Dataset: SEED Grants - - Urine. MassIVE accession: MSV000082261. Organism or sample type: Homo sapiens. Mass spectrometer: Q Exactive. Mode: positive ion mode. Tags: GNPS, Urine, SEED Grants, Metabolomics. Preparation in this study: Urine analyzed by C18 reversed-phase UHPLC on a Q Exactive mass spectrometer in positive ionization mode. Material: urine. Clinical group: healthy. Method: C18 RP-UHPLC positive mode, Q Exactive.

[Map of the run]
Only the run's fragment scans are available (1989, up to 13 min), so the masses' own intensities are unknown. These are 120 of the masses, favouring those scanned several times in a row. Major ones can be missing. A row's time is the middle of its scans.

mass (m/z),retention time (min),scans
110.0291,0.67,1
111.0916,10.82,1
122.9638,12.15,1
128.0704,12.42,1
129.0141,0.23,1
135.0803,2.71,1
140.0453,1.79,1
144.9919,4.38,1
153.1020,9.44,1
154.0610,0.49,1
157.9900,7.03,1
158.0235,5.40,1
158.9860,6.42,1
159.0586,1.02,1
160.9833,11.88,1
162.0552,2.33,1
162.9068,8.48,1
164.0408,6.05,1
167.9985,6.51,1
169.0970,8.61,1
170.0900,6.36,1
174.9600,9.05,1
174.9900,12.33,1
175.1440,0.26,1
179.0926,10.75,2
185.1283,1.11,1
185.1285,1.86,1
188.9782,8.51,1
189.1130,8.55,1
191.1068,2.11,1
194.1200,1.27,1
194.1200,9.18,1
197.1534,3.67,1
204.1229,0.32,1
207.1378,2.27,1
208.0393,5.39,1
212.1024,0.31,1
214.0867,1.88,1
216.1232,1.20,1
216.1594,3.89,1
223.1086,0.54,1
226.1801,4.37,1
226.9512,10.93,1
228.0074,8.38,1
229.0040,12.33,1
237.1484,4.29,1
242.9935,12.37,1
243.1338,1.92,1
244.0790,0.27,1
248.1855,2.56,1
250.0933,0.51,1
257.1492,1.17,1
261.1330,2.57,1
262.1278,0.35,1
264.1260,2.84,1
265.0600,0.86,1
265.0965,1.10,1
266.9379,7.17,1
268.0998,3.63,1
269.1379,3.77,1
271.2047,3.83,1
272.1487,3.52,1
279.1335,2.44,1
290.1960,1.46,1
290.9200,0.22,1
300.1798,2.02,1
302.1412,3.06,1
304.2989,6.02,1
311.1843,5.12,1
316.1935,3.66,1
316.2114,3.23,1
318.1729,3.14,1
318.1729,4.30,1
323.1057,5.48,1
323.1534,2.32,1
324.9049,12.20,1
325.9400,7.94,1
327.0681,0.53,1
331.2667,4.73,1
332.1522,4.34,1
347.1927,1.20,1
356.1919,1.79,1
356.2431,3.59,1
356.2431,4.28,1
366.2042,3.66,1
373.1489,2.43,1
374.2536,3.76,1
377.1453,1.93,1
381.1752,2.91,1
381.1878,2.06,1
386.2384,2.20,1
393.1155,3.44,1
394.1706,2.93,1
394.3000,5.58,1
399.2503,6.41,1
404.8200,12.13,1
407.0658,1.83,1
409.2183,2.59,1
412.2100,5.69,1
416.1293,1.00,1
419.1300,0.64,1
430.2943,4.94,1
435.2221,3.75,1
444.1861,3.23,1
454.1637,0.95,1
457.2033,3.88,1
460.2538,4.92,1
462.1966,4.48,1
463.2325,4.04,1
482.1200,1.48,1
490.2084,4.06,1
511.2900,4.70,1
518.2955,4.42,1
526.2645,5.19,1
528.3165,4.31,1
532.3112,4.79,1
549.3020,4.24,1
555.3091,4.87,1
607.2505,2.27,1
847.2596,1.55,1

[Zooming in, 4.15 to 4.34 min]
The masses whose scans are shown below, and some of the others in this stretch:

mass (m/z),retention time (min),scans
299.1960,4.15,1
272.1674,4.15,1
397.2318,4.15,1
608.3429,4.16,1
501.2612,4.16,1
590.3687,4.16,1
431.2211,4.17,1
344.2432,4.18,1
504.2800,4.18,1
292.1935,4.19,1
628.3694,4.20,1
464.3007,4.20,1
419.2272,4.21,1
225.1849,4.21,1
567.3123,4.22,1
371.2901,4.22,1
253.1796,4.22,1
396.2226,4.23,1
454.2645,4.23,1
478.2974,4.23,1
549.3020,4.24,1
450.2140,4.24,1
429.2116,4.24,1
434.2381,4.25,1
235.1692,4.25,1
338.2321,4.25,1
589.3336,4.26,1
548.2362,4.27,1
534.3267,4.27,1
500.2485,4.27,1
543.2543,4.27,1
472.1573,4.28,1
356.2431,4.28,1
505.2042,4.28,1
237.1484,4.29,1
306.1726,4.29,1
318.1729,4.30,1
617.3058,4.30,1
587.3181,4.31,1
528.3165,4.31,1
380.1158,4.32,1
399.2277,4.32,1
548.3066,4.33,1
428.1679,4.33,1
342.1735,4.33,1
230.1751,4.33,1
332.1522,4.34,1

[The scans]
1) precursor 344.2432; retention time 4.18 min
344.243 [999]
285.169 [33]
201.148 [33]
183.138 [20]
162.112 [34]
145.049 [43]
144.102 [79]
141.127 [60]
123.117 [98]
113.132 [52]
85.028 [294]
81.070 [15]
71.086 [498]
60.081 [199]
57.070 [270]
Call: Fragments are those of a acylcarnitine. Mass fits CAR 11:1;O, C18H33NO5, as [M+H]+.

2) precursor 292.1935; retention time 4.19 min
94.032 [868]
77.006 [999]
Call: Formula candidates: C14H30NO3S+, score 0.86. The first would be C14H29NO3S as [M+H]+.

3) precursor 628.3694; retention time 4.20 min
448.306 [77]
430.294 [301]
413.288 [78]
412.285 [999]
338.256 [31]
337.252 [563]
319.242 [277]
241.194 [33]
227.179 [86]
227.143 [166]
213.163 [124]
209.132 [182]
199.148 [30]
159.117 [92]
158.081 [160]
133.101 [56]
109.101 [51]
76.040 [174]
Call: Ion C32H54NO11+, likely [M+H]+ of C32H53NO11; structure open. (p = 0.96). Likely class: Steroids and steroid derivatives.
Candidates for C32H53NO11 [M+H]+, with the chance of each: CC(CCC(=O)NCC(=O)O)C1CCC2C3C(O)CC4CC(OC5OC(CO)C(O)C(O)C5O)CCC4(C)C3CC(O)C12C (in silico) 8%; CC(CCC(=O)NCC(=O)O)C1CCC2C3C(O)CC4CC(O)CCC4(C)C3CC(OC3OC(CO)C(O)C(O)C3O)C12C (in silico) 3%; other 89%

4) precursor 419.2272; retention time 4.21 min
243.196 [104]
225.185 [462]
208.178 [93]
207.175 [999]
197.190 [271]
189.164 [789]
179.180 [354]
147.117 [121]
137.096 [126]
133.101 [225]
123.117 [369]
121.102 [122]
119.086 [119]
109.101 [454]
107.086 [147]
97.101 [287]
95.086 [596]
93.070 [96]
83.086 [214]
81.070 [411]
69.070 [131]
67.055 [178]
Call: Ion C20H35O9+, likely [M+H]+ of C20H34O9; structure open. (p = 0.86)

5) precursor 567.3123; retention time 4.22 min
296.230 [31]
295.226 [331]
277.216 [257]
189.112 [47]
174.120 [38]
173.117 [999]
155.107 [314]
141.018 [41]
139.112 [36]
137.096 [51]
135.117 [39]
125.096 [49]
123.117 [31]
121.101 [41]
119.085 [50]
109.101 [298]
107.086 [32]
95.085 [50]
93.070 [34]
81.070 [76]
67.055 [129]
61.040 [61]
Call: Formula candidates: C25H47N2O12+, score 0.79; C28H48NaO10+, score 0.10; C37H43O5+, score 0.09. The first would be C25H43NO12 as [M+NH4]+. By mass alone: 173.117 C9H17O3+, 155.107 C9H15O2+, 109.101 C8H13+, 81.070 C6H9+, 67.055 C5H7+.

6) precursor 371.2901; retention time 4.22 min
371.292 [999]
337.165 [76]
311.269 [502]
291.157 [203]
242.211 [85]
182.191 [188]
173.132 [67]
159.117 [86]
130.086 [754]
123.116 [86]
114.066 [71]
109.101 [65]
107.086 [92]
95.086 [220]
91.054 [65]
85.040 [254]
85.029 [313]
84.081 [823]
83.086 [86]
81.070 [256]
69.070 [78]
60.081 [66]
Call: Ion C20H39N2O4+, likely [M+H]+ of C20H38N2O4; structure open. (p = 0.75) Likely class: Carboxylic acids and derivatives.

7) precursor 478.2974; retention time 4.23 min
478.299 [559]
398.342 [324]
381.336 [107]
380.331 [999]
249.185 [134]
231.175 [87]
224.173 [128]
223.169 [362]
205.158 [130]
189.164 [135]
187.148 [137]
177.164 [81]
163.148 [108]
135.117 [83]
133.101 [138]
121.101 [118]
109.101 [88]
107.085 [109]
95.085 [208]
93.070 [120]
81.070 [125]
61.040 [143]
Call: Best ion formula, uncertain: C27H44NO4S+. (p = 0.57)

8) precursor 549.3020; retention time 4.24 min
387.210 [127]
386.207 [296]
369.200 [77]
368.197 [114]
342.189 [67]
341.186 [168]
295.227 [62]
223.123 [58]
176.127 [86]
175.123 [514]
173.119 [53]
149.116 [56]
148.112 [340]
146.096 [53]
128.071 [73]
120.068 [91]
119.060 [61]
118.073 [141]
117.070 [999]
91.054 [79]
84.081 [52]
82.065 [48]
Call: By mass alone: 148.112 C10H14N+, 128.071 C6H10NO2+, 119.060 C7H7N2+, 117.070 C9H9+, 91.054 C7H7+.

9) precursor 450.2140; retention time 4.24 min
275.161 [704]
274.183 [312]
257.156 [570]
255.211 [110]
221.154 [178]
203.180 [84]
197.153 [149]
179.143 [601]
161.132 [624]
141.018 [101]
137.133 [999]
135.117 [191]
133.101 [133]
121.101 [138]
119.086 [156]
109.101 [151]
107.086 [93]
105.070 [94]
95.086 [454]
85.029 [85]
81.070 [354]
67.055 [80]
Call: Precursor loses C6H8O6 to 274.183. By mass alone: 161.132 C12H17+, 137.133 C10H17+, 135.117 C10H15+, 95.086 C7H11+, 81.070 C6H9+.

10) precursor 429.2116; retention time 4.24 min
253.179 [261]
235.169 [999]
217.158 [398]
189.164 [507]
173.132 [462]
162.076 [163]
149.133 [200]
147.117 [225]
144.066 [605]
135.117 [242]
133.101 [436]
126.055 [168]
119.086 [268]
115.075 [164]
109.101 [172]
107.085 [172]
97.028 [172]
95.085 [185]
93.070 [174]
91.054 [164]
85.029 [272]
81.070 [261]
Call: Ion C21H33O9+, likely [M+H]+ of C21H32O9; structure open. (p = 0.92)

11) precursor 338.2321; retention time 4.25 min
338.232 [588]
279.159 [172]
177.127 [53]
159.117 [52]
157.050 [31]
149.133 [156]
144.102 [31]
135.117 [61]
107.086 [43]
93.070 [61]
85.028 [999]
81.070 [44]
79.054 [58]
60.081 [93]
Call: [M+H]+ of CAR 12:3, C19H31NO4 (rule-based lipid annotation).

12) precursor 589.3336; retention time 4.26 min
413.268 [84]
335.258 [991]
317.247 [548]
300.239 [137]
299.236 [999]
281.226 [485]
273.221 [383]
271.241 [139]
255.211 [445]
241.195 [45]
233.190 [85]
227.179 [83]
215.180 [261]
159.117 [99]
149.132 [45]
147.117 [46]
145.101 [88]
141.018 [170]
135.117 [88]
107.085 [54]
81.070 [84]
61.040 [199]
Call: Formula candidates: C28H49N2O11+, score 0.16. By mass alone: 159.117 C12H15+, 145.101 C11H13+, 135.117 C10H15+, 107.085 C8H11+, 81.070 C6H9+.

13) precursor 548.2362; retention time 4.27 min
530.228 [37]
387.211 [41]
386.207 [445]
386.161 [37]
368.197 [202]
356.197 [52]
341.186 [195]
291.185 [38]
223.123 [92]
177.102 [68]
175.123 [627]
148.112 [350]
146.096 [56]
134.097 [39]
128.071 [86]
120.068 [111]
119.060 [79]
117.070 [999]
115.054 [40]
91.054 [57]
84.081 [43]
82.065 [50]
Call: Best ion formula, uncertain: C28H33F3N3O5+. (p = 0.59).
Candidates for C28H32F3N3O5 [M+H]+, with the chance of each: O=C(CC1CCC2C(COCC(O)CN2C(=O)Nc2ccc(C(F)(F)F)cc2)O1)NC1Cc2ccccc2C1 12%; other 88%

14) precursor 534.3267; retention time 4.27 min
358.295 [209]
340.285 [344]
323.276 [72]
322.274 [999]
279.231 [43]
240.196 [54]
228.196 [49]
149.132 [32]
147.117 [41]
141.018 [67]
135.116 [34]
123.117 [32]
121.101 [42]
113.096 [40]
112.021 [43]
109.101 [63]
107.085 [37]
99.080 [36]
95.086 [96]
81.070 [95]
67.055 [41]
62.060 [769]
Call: Ion C26H48NO10+, likely [M+H]+ of C26H47NO10; structure open. (p = 0.79)

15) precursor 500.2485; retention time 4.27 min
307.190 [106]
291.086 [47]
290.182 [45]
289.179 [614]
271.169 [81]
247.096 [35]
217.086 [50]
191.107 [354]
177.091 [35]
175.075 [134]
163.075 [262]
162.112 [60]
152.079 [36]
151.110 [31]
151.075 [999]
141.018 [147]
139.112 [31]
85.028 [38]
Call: Ion C24H38NO10+, likely [M+NH4]+ of C24H34O10; structure open. (p = 0.99)

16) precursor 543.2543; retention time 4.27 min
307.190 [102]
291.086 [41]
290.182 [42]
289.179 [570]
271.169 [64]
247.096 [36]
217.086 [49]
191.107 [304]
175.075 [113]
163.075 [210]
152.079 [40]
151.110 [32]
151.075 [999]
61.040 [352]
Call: Formula candidates: C25H39N2O11+, score 0.66.

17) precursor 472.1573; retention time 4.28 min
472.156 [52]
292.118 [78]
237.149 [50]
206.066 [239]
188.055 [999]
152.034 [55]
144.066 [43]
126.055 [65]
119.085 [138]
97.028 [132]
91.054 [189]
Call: Tentatively Norfluoxetine glucuronide, O=C(O)C1OC(NCCC(Oc2ccc(C(F)(F)F)cc2)c2ccccc2)C(O)C(O)C1O (C22H24F3NO7, [M+H]+). (p = 0.66).
Candidates for C22H24F3NO7 [M+H]+, with the chance of each: Norfluoxetine glucuronide, O=C(O)C1OC(NCCC(Oc2ccc(C(F)(F)F)cc2)c2ccccc2)C(O)C(O)C1O 66%; other 34%

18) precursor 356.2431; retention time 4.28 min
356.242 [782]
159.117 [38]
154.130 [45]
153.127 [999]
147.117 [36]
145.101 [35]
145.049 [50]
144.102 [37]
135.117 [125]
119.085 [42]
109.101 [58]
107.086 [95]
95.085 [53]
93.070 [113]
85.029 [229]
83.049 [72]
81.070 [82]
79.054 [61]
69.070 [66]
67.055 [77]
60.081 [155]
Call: Ion C19H34NO5+, likely [M+H]+ of C19H33NO5; structure open. (p = 0.81)

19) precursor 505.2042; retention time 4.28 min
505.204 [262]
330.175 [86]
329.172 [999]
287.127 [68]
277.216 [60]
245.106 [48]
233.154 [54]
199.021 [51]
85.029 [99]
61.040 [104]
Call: Elutes with scan 15, and together they fit one molecule, C24H34O10, as [M+NH4]+ there and [M+Na]+ here. The ion is then C24H34NaO10+.

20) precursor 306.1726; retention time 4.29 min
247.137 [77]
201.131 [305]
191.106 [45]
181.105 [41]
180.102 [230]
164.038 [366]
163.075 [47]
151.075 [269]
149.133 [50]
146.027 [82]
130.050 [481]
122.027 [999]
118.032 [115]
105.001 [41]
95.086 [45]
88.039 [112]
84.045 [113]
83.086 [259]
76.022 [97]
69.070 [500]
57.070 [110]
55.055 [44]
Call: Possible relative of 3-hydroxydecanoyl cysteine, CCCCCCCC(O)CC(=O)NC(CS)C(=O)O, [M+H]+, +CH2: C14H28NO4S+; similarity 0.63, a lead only. Formula candidates: C14H28NO4S+, score 0.87. The first would be C14H27NO4S as [M+H]+. By mass alone: 130.050 C5H8NO3+, 88.039 C3H6NO2+, 84.045 C4H6NO+, 83.086 C6H11+, 69.070 C5H9+.

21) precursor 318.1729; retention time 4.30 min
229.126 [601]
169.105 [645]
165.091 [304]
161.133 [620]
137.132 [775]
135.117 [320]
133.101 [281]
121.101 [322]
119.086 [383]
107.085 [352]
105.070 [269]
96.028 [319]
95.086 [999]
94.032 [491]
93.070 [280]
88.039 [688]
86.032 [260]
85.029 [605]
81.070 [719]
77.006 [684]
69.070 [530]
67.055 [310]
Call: Ion C15H28NO4S+, likely [M+H]+ of C15H27NO4S; structure open. (p = 0.73). Likely class: Carboxylic acids and derivatives.
Candidates for C15H27NO4S [M+H]+, with the chance of each: CCCCCCC=CCC(CC(=O)O)SCC(N)C(=O)O (in silico) 5%; CCCCCCCC1CC(SCC(N)C(=O)O)CC(=O)O1 (in silico) 5%; other 90%

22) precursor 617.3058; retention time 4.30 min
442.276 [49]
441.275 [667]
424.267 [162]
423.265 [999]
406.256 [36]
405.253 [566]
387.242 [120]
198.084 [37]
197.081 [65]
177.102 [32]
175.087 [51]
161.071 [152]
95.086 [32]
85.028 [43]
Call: Best ion formula, uncertain: C32H45N2O10+. (p = 0.55)

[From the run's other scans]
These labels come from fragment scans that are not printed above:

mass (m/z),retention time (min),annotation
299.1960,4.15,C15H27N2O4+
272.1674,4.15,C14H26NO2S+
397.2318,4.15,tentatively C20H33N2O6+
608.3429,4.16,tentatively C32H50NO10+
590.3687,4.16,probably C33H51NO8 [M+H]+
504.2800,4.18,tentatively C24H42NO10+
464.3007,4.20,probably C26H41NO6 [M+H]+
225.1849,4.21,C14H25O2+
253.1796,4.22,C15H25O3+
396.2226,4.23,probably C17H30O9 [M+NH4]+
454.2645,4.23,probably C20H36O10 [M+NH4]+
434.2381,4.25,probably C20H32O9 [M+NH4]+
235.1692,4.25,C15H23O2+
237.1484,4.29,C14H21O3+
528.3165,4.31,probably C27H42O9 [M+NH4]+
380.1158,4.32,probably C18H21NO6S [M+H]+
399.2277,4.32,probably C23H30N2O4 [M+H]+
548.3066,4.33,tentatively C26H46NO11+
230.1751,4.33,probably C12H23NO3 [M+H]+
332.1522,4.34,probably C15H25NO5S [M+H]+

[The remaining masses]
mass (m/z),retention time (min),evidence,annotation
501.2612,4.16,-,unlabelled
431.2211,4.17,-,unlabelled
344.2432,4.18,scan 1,"CAR 11:1;O, C18H33NO5 [M+H]+"
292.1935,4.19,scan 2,unlabelled
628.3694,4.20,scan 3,probably C32H53NO11 [M+H]+
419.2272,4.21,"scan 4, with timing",probably [M+H-H2O]+ of the molecule that gives 454.2645 (C20H36O10)
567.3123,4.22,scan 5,unlabelled
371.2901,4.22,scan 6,probably C20H38N2O4 [M+H]+
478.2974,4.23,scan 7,tentatively C27H44NO4S+
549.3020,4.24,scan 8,unlabelled
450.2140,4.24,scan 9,unlabelled
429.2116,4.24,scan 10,probably C21H32O9 [M+H]+
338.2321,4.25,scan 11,"CAR 12:3, C19H31NO4 [M+H]+"
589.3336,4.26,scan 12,unlabelled
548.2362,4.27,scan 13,tentatively C28H33F3N3O5+
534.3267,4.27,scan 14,probably C26H47NO10 [M+H]+
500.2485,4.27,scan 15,probably C24H34O10 [M+NH4]+
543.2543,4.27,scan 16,unlabelled
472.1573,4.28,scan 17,"tentatively Norfluoxetine glucuronide, C22H24F3NO7 [M+H]+"
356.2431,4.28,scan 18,probably C19H33NO5 [M+H]+
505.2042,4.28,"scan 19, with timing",probably [M+Na]+ of the molecule that gives 500.2485 (C24H34O10)
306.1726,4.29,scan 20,unlabelled
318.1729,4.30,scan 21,probably C15H27NO4S [M+H]+
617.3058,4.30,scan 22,tentatively C32H45N2O10+
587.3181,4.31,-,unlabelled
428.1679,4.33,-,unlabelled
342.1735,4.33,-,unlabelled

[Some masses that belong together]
- At 4.23 min, 2 masses probably come from one molecule, C20H36O10: 454.2645 [M+NH4]+ and 419.2272 [M+H-H2O]+.
- At 4.27 min, 2 masses probably come from one molecule, C24H34O10: 500.2485 [M+NH4]+ and 505.2042 [M+Na]+.